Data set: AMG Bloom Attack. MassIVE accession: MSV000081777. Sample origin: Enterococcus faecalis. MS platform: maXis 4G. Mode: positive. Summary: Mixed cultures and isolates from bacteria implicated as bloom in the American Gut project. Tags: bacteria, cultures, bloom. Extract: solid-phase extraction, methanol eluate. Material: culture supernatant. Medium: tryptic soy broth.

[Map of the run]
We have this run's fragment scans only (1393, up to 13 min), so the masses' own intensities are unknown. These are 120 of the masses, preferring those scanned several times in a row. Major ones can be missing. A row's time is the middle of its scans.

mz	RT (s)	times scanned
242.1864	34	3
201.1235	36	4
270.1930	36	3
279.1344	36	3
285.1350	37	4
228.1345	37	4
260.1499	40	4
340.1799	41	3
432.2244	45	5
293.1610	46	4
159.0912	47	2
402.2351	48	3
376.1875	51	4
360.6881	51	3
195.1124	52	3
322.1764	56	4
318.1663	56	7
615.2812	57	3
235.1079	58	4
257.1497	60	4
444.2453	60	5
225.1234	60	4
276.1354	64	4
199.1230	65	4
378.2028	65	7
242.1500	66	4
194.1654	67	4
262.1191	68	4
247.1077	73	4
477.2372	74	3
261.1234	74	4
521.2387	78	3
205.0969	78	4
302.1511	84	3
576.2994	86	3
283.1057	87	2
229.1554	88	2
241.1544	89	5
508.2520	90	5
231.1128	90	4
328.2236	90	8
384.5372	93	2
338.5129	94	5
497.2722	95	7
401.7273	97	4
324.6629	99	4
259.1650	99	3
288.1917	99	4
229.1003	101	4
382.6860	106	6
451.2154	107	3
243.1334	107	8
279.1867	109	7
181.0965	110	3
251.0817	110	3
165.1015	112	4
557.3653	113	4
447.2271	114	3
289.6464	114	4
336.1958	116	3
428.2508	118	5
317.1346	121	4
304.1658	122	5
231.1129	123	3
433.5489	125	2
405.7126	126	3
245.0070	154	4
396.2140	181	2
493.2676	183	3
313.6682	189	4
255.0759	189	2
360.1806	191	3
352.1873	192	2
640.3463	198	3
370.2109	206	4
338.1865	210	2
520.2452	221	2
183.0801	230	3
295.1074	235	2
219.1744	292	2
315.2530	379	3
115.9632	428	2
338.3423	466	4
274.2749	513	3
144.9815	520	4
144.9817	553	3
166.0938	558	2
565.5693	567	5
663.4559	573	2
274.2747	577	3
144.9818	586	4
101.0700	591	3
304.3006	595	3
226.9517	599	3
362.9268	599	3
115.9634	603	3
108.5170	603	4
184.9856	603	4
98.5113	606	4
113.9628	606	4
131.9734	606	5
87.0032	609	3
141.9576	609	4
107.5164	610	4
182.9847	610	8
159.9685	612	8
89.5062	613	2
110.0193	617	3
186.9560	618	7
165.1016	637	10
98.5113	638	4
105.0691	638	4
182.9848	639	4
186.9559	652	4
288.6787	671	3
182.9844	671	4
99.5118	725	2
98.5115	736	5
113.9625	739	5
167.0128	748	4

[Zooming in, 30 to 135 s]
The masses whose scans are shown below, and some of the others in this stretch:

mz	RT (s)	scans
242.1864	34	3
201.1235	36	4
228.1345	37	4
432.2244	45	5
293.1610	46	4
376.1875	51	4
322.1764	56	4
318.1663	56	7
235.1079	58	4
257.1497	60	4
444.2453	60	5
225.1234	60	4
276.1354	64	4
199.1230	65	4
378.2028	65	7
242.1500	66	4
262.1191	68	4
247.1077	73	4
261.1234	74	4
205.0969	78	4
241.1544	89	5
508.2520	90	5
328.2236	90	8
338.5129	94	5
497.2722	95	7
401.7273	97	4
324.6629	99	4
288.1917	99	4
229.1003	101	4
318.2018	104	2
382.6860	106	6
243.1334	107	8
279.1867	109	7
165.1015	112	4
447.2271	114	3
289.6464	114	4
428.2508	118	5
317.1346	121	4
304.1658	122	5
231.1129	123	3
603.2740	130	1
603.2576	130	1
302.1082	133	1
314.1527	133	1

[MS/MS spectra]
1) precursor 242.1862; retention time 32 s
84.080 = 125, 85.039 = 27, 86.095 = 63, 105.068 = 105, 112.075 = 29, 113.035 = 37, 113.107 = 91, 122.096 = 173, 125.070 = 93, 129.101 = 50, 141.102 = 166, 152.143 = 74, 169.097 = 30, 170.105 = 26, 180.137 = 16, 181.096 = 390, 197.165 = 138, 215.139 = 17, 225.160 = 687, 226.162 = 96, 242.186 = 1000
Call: Ion formula probably C12H24N3O2+. Estimated probability 0.69.
Peak formulas, by exact mass: 242.186 = C12H24N3O2+ precursor; 225.160 = C12H21N2O2+ loss of NH3; 197.165 = C11H21N2O+ loss of CH3NO; 169.097 = C8H13N2O2+ loss of C4H11N; 152.143 = C10H18N+ loss of C2H6N2O2; 141.102 = C7H13N2O+; 129.101 = C6H13N2O+; 125.070 = C6H9N2O+; 122.096 = C8H12N+; 113.107 = C6H13N2+; 113.035 = C4H5N2O2+; 112.075 = C6H10NO+; 105.068 = C8H9+; 86.095 = C5H12N+; 84.080 = C5H10N+
Possible structures for C12H23N3O2 [M+H]+ (probability): 3-(4-aminobutyl)-6-(2-methylpropyl)piperazine-2,5-dione, CC(C)CC1NC(=O)C(CCCCN)NC1=O 0.28; 3-(4-aminobutyl)-6-[(2S)-butan-2-yl]piperazine-2,5-dione, CCC(C)C1NC(=O)C(CCCCN)NC1=O (in silico) 0.07; other 0.65

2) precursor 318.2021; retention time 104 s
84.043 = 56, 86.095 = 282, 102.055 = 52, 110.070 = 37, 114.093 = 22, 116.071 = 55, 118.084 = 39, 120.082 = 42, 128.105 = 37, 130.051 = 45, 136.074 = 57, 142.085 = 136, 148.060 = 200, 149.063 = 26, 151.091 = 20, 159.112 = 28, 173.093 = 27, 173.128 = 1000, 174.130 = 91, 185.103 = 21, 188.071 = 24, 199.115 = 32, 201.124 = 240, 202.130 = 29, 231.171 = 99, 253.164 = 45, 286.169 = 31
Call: Ion C14H28N3O5+, likely [M+H]+ of C14H27N3O5; structure open. Estimated probability 0.96. Likely class: Carboxylic acids and derivatives.
Peak formulas, by exact mass: 231.171 = C11H23N2O3+ loss of C3H5NO2; 201.124 = C9H17N2O3+; 173.128 = C8H17N2O2+; 148.060 = C5H10NO4+; 142.085 = C7H12NO2+; 136.074 = C8H10NO+; 130.051 = C5H8NO3+; 120.082 = C8H10N+; 116.071 = C5H10NO2+; 102.055 = C4H8NO2+; 86.095 = C5H12N+; 84.043 = C4H6NO+
Possible structures for C14H27N3O5 [M+H]+ (probability): Ser-Leu-Val, CC(C)CC(NC(=O)C(N)CO)C(=O)NC(C(=O)O)C(C)C 0.19; Ser-Ile-Val, CCC(C)C(NC(=O)C(N)CO)C(=O)NC(C(=O)O)C(C)C 0.11; other 0.70

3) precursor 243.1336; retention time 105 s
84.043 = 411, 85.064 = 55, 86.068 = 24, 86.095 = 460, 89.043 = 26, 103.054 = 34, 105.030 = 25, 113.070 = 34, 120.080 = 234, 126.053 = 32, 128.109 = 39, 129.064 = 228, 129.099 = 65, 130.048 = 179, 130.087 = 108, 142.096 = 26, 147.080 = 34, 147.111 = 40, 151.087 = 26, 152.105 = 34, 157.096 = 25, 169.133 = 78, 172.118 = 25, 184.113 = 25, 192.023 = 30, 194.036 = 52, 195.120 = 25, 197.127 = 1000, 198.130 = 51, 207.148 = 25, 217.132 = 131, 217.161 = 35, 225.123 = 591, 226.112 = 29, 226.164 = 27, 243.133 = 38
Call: Ion C11H19N2O4+, likely [M+H]+ of C11H18N2O4; structure open. Estimated probability 0.95. Likely class: Carboxylic acids and derivatives.
Peak formulas, by exact mass: 243.133 = C11H19N2O4+ precursor; 225.123 = C11H17N2O3+ loss of H2O; 197.127 = C10H17N2O2+ loss of CH2O2; 169.133 = C9H17N2O+ loss of C2H2O3; 130.087 = C6H12NO2+; 130.048 = C5H8NO3+; 129.064 = C5H9N2O2+; 120.080 = C8H10N+; 86.095 = C5H12N+; 85.064 = C5H9O+; 84.043 = C4H6NO+
Possible structures for C11H18N2O4 [M+H]+ (probability): CC(C)CC1NC(=O)C(CCC(=O)O)NC1=O 0.38; Pyroglutamylleucine, CC(C)CC(NC(=O)C1CCC(=O)N1)C(=O)O 0.06; 3-(5-butan-2-yl-3,6-dioxopiperazin-2-yl)propanoic acid, CCC(C)C1NC(=O)C(CCC(=O)O)NC1=O 0.06; other 0.50

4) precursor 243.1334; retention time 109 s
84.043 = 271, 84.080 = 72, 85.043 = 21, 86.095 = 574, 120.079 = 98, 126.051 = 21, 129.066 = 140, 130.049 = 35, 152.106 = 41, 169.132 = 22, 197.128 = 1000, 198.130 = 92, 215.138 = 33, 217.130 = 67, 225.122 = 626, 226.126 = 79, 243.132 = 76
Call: Ion C11H19N2O4+, likely [M+H]+ of C11H18N2O4; structure open. Estimated probability 0.81. Likely class: Carboxylic acids and derivatives.
Peak formulas, by exact mass: 243.132 = C11H19N2O4+ precursor; 225.122 = C11H17N2O3+ loss of H2O; 197.128 = C10H17N2O2+ loss of CH2O2; 152.106 = C9H14NO+ loss of C2H5NO3; 129.066 = C5H9N2O2+; 120.079 = C8H10N+; 86.095 = C5H12N+; 84.080 = C5H10N+; 84.043 = C4H6NO+
Possible structures for C11H18N2O4 [M+H]+ (probability): 3-(5-butan-2-yl-3,6-dioxopiperazin-2-yl)propanoic acid, CCC(C)C1NC(=O)C(CCC(=O)O)NC1=O 0.07; PyroglutamylIsoleucine, CCC(C)C(NC(=O)C1CCC(=O)N1)C(=O)O 0.06; Pyroglutamylleucine, CC(C)CC(NC(=O)C1CCC(=O)N1)C(=O)O 0.05; other 0.82

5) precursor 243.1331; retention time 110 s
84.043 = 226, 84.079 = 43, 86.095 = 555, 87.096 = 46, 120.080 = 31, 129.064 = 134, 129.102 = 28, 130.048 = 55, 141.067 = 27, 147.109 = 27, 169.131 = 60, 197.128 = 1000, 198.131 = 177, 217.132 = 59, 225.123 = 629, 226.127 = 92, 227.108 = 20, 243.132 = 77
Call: Ion C11H19N2O4+, likely [M+H]+ of C11H18N2O4; structure open. Estimated probability 0.88. Likely class: Carboxylic acids and derivatives.
Peak formulas, by exact mass: 243.132 = C11H19N2O4+ precursor; 225.123 = C11H17N2O3+ loss of H2O; 197.128 = C10H17N2O2+ loss of CH2O2; 169.131 = C9H17N2O+ loss of C2H2O3; 129.064 = C5H9N2O2+; 86.095 = C5H12N+; 84.079 = C5H10N+; 84.043 = C4H6NO+

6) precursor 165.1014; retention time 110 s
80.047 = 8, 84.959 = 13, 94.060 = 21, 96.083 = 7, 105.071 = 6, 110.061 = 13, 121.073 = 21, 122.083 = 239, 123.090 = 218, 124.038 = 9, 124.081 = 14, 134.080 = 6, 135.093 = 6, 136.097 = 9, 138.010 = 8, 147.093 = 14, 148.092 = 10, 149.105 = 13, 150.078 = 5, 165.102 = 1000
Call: Ion C9H13N2O+, likely [M+H]+ of C9H12N2O; structure open. Estimated probability 0.97. Likely class: Diazines.
Peak formulas, by exact mass: 165.102 = C9H13N2O+ precursor; 147.093 = C9H11N2+ loss of H2O; 123.090 = C7H11N2+ loss of C2H2O; 110.061 = C6H8NO+ loss of C3H5N

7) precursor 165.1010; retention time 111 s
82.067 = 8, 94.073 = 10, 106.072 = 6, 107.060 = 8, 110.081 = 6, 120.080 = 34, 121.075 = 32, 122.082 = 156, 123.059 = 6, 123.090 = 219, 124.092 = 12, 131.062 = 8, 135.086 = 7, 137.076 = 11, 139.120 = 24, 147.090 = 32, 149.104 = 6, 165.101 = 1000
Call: Ion C9H13N2O+, likely [M+H]+ of C9H12N2O; structure open. Estimated probability 0.98. Likely class: Diazines.
Peak formulas, by exact mass: 165.101 = C9H13N2O+ precursor; 147.090 = C9H11N2+ loss of H2O; 123.090 = C7H11N2+ loss of C2H2O; 121.075 = C7H9N2+ loss of C2H4O; 120.080 = C8H10N+ loss of CH3NO

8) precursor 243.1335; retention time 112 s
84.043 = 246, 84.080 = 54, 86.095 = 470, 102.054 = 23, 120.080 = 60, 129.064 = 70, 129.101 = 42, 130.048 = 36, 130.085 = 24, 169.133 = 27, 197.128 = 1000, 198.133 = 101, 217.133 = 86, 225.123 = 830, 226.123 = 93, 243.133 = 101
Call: Ion C11H19N2O4+, likely [M+H]+ of C11H18N2O4; structure open. Estimated probability 0.81. Likely class: Carboxylic acids and derivatives.
Peak formulas, by exact mass: 243.133 = C11H19N2O4+ precursor; 225.123 = C11H17N2O3+ loss of H2O; 197.128 = C10H17N2O2+ loss of CH2O2; 129.101 = C6H13N2O+; 129.064 = C5H9N2O2+; 120.080 = C8H10N+; 86.095 = C5H12N+; 84.080 = C5H10N+; 84.043 = C4H6NO+
Possible structures for C11H18N2O4 [M+H]+ (probability): 3-(5-butan-2-yl-3,6-dioxopiperazin-2-yl)propanoic acid, CCC(C)C1NC(=O)C(CCC(=O)O)NC1=O 0.07; PyroglutamylIsoleucine, CCC(C)C(NC(=O)C1CCC(=O)N1)C(=O)O 0.06; Pyroglutamylleucine, CC(C)CC(NC(=O)C1CCC(=O)N1)C(=O)O 0.05; other 0.82

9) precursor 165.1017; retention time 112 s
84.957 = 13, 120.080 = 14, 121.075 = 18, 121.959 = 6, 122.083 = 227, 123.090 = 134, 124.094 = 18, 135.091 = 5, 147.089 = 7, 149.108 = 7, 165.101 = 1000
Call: Ion C9H13N2O+, likely [M+H]+ of C9H12N2O; structure open. Estimated probability 1.00. Likely class: Diazines.
Peak formulas, by exact mass: 165.101 = C9H13N2O+ precursor; 121.075 = C7H9N2+ loss of C2H4O; 120.080 = C8H10N+ loss of CH3NO

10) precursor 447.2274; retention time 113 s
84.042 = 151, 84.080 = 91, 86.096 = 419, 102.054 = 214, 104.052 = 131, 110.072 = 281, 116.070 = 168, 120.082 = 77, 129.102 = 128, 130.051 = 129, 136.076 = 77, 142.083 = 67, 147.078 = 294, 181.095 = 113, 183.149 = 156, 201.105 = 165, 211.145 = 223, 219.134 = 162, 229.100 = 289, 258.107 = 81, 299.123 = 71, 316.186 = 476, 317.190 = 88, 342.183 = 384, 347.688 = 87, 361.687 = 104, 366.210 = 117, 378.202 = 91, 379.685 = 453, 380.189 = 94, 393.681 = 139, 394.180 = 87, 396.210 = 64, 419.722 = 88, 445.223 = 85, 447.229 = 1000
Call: Ion C19H35N4O6S+, likely [M+H]+ of C19H34N4O6S; structure open. Estimated probability 0.96.
Peak formulas, by exact mass: 396.210 = C19H30N3O6+; 394.180 = C19H28N3O4S+ loss of 2 H2O + NH3; 258.107 = C10H16N3O5+; 219.134 = C9H19N2O4+; 211.145 = C11H19N2O2+; 201.105 = C9H17N2OS+; 183.149 = C10H19N2O+; 147.078 = C5H11N2O3+; 136.076 = C8H10NO+; 130.051 = C5H8NO3+; 129.102 = C6H13N2O+; 120.082 = C8H10N+; 116.070 = C5H10NO2+; 110.072 = C5H8N3+; 104.052 = C4H10NS+; 102.054 = C4H8NO2+; 86.096 = C5H12N+; 84.080 = C5H10N+
Possible structures for C19H34N4O6S [M+H]+ (probability): CSCCC(N)C(=O)N1CCCC1C(=O)NC(CC(C)C)C(=O)NC(CO)C(=O)O (in silico) 0.08; CCC(C)C(NC(=O)C1CCCN1C(=O)C(N)CCSC)C(=O)NC(CO)C(=O)O (in silico) 0.07; other 0.85

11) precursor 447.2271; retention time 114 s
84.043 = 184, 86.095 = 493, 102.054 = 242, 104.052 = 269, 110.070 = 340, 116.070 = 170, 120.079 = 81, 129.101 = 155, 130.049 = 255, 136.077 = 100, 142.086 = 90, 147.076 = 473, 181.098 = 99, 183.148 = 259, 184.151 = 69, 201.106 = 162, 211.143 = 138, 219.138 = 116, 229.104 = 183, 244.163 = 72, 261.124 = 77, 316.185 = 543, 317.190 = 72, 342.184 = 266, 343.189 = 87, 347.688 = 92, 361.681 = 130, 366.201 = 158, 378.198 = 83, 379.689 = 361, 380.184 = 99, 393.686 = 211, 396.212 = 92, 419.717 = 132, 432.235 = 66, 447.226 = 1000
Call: Ion C19H35N4O6S+, likely [M+H]+ of C19H34N4O6S; structure open. Estimated probability 0.95.
Peak formulas, by exact mass: 447.226 = C19H35N4O6S+ precursor; 380.184 = C15H30N3O6S+ loss of C4H5N; 378.198 = C19H28N3O5+; 366.201 = C18H28N3O5+; 342.184 = C16H28N3O3S+; 261.124 = C11H21N2O3S+; 244.163 = C11H22N3O3+; 219.138 = C14H19O2+; 211.143 = C11H19N2O2+; 201.106 = C9H17N2OS+; 183.148 = C10H19N2O+; 181.098 = C9H13N2O2+; 147.076 = C5H11N2O3+; 142.086 = C7H12NO2+; 136.077 = C8H10NO+; 130.049 = C5H8NO3+; 129.101 = C6H13N2O+; 120.079 = C8H10N+; 116.070 = C5H10NO2+; 110.070 = C5H8N3+; 104.052 = C4H10NS+; 102.054 = C4H8NO2+; 86.095 = C5H12N+
Possible structures for C19H34N4O6S [M+H]+ (probability): CSCCC(N)C(=O)N1CCCC1C(=O)NC(CC(C)C)C(=O)NC(CO)C(=O)O (in silico) 0.08; CCC(C)C(NC(=O)C1CCCN1C(=O)C(N)CCSC)C(=O)NC(CO)C(=O)O (in silico) 0.07; other 0.85

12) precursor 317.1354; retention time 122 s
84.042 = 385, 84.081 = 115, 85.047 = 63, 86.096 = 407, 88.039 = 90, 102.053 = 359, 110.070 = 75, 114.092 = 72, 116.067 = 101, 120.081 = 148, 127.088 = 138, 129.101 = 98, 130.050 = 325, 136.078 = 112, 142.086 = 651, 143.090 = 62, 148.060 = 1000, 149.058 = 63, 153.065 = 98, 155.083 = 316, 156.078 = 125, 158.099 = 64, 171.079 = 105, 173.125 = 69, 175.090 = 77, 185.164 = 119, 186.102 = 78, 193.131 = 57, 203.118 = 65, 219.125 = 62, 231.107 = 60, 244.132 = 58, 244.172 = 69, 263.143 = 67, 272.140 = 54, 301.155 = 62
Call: Ion C13H21N2O7+, likely [M+H]+ of C13H20N2O7; structure open. Estimated probability 0.92. Likely class: Carboxylic acids and derivatives.
Peak formulas, by exact mass: 203.118 = C12H15N2O+; 193.131 = C11H17N2O+; 185.164 = C10H21N2O+; 171.079 = C12H11O+; 155.083 = C7H11N2O2+; 153.065 = C7H9N2O2+; 149.058 = C9H9O2+; 148.060 = C5H10NO4+; 142.086 = C7H12NO2+; 130.050 = C5H8NO3+; 129.101 = C6H13N2O+; 127.088 = C6H11N2O+; 120.081 = C8H10N+; 114.092 = C6H12NO+; 102.053 = C4H8NO2+; 88.039 = C3H6NO2+; 86.096 = C5H12N+; 84.081 = C5H10N+

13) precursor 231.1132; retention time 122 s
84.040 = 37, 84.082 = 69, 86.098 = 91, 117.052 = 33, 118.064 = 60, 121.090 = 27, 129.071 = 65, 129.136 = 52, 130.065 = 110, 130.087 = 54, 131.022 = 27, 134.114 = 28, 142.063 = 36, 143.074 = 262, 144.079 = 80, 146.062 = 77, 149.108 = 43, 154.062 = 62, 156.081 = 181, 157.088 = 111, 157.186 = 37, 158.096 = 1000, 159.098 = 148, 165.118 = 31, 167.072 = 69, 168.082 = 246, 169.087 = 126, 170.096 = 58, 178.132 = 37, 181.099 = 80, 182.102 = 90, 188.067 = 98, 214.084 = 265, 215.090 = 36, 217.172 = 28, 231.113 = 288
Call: C13H14N2O2, [M+H]+: Tetrahydroharman-3-carboxylic acid or an isomer (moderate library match). CC1NC(C(=O)O)Cc2c1[nH]c1ccccc21. (Alkaloids and derivatives > Harmala alkaloids).
Peak formulas, by exact mass: 231.113 = C13H15N2O2+ precursor; 214.084 = C13H12NO2+ loss of NH3; 170.096 = C12H12N+ loss of CH3NO2; 168.082 = C12H10N+ loss of CH5NO2; 158.096 = C11H12N+ loss of C2H3NO2; 156.081 = C11H10N+ loss of C2H5NO2; 130.065 = C9H8N+; 118.064 = C8H8N+

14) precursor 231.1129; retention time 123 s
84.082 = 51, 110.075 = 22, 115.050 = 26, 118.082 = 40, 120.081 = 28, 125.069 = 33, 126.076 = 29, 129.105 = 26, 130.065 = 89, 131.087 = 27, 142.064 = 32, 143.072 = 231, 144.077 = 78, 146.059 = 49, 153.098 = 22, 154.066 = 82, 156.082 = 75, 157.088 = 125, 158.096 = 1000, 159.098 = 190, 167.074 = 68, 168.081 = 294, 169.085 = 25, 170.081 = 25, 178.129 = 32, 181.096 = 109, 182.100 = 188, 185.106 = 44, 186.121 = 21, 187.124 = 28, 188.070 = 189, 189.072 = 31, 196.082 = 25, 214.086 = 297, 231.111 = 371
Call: Formula C13H14N2O2, ion [M+H]+. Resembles Tetrahydroharman-3-carboxylic acid (CC1NC(C(=O)O)Cc2c1[nH]c1ccccc21) but not peak for peak; possibly an isomer. (Alkaloids and derivatives > Harmala alkaloids).
Peak formulas, by exact mass: 231.111 = C13H15N2O2+ precursor; 214.086 = C13H12NO2+ loss of NH3; 188.070 = C11H10NO2+ loss of C2H5N; 168.081 = C12H10N+ loss of CH5NO2; 158.096 = C11H12N+ loss of C2H3NO2; 156.082 = C11H10N+ loss of C2H5NO2; 154.066 = C11H8N+ loss of C2H7NO2; 146.059 = C9H8NO+ loss of C4H7NO; 142.064 = C10H8N+ loss of C3H7NO2; 130.065 = C9H8N+

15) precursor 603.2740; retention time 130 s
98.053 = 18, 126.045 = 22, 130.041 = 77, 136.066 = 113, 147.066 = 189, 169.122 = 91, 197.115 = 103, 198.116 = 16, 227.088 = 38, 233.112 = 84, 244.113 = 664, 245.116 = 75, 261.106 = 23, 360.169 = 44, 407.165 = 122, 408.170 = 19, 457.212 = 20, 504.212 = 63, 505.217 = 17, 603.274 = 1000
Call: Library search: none. Formula candidates: C31H43N2O8S+, score 0.12.

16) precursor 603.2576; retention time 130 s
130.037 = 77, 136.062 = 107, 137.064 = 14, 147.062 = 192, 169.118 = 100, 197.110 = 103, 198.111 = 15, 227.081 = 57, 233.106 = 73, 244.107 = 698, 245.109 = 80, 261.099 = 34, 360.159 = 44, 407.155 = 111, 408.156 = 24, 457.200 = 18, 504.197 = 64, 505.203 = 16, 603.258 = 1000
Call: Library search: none. No formula scored well.

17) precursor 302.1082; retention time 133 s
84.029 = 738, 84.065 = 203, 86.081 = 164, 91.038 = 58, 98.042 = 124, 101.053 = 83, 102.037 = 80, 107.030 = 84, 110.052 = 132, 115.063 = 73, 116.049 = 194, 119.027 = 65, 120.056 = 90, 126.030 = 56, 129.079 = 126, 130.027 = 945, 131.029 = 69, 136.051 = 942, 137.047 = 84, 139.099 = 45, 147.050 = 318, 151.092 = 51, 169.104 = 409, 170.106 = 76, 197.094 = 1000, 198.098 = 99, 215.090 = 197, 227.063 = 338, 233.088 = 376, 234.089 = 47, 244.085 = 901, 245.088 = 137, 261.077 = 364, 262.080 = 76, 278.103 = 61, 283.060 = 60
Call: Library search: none. No formula scored well. Small ions: 116.049 C8H6N+, 91.038 C3H7O3+.

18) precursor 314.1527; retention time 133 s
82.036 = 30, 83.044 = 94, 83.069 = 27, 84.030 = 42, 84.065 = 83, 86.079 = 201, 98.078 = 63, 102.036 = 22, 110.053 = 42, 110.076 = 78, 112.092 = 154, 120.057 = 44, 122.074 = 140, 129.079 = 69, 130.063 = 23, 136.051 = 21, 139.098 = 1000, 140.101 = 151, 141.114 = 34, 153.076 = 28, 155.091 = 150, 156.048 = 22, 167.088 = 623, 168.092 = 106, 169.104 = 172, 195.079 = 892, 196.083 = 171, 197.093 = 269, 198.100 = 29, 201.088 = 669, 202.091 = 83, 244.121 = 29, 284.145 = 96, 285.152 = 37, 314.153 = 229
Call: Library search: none. Formula candidates: C14H24N3O3S+, score 0.21.

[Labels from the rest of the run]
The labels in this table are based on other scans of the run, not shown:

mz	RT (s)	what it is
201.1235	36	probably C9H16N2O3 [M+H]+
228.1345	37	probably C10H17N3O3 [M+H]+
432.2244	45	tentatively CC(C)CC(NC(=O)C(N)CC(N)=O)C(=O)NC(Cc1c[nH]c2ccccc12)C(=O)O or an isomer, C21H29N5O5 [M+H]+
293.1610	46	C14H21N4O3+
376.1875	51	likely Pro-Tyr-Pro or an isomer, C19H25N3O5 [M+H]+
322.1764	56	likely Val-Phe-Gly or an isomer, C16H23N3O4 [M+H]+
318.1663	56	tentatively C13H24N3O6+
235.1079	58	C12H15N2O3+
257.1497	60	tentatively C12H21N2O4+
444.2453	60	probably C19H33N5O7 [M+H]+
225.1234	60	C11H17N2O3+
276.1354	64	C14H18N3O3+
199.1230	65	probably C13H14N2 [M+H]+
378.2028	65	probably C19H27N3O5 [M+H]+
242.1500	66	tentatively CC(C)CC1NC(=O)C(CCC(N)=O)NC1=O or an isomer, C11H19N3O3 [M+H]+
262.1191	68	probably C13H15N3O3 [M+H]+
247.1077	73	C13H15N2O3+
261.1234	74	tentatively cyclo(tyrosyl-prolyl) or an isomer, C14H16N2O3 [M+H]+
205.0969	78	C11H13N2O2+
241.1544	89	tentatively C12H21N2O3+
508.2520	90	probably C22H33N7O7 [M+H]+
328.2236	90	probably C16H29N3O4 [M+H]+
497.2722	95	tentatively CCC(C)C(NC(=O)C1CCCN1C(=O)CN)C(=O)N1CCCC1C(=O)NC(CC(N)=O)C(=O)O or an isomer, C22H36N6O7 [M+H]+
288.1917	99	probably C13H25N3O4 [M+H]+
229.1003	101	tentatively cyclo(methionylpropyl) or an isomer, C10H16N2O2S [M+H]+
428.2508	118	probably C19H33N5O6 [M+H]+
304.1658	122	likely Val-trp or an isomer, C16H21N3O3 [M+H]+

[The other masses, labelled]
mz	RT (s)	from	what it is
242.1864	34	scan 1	tentatively C12H24N3O2+
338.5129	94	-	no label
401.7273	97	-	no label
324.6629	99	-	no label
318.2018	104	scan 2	probably C14H27N3O5 [M+H]+
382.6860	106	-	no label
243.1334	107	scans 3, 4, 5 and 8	probably C11H18N2O4 [M+H]+
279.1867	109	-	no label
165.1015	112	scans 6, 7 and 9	probably C9H12N2O [M+H]+
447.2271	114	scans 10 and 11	probably C19H34N4O6S [M+H]+
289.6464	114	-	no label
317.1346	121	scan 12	probably C13H20N2O7 [M+H]+
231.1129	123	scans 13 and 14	tentatively Tetrahydroharman-3-carboxylic acid or an isomer, C13H14N2O2 [M+H]+
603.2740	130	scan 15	no label
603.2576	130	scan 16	no label
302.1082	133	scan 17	no label
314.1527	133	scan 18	no label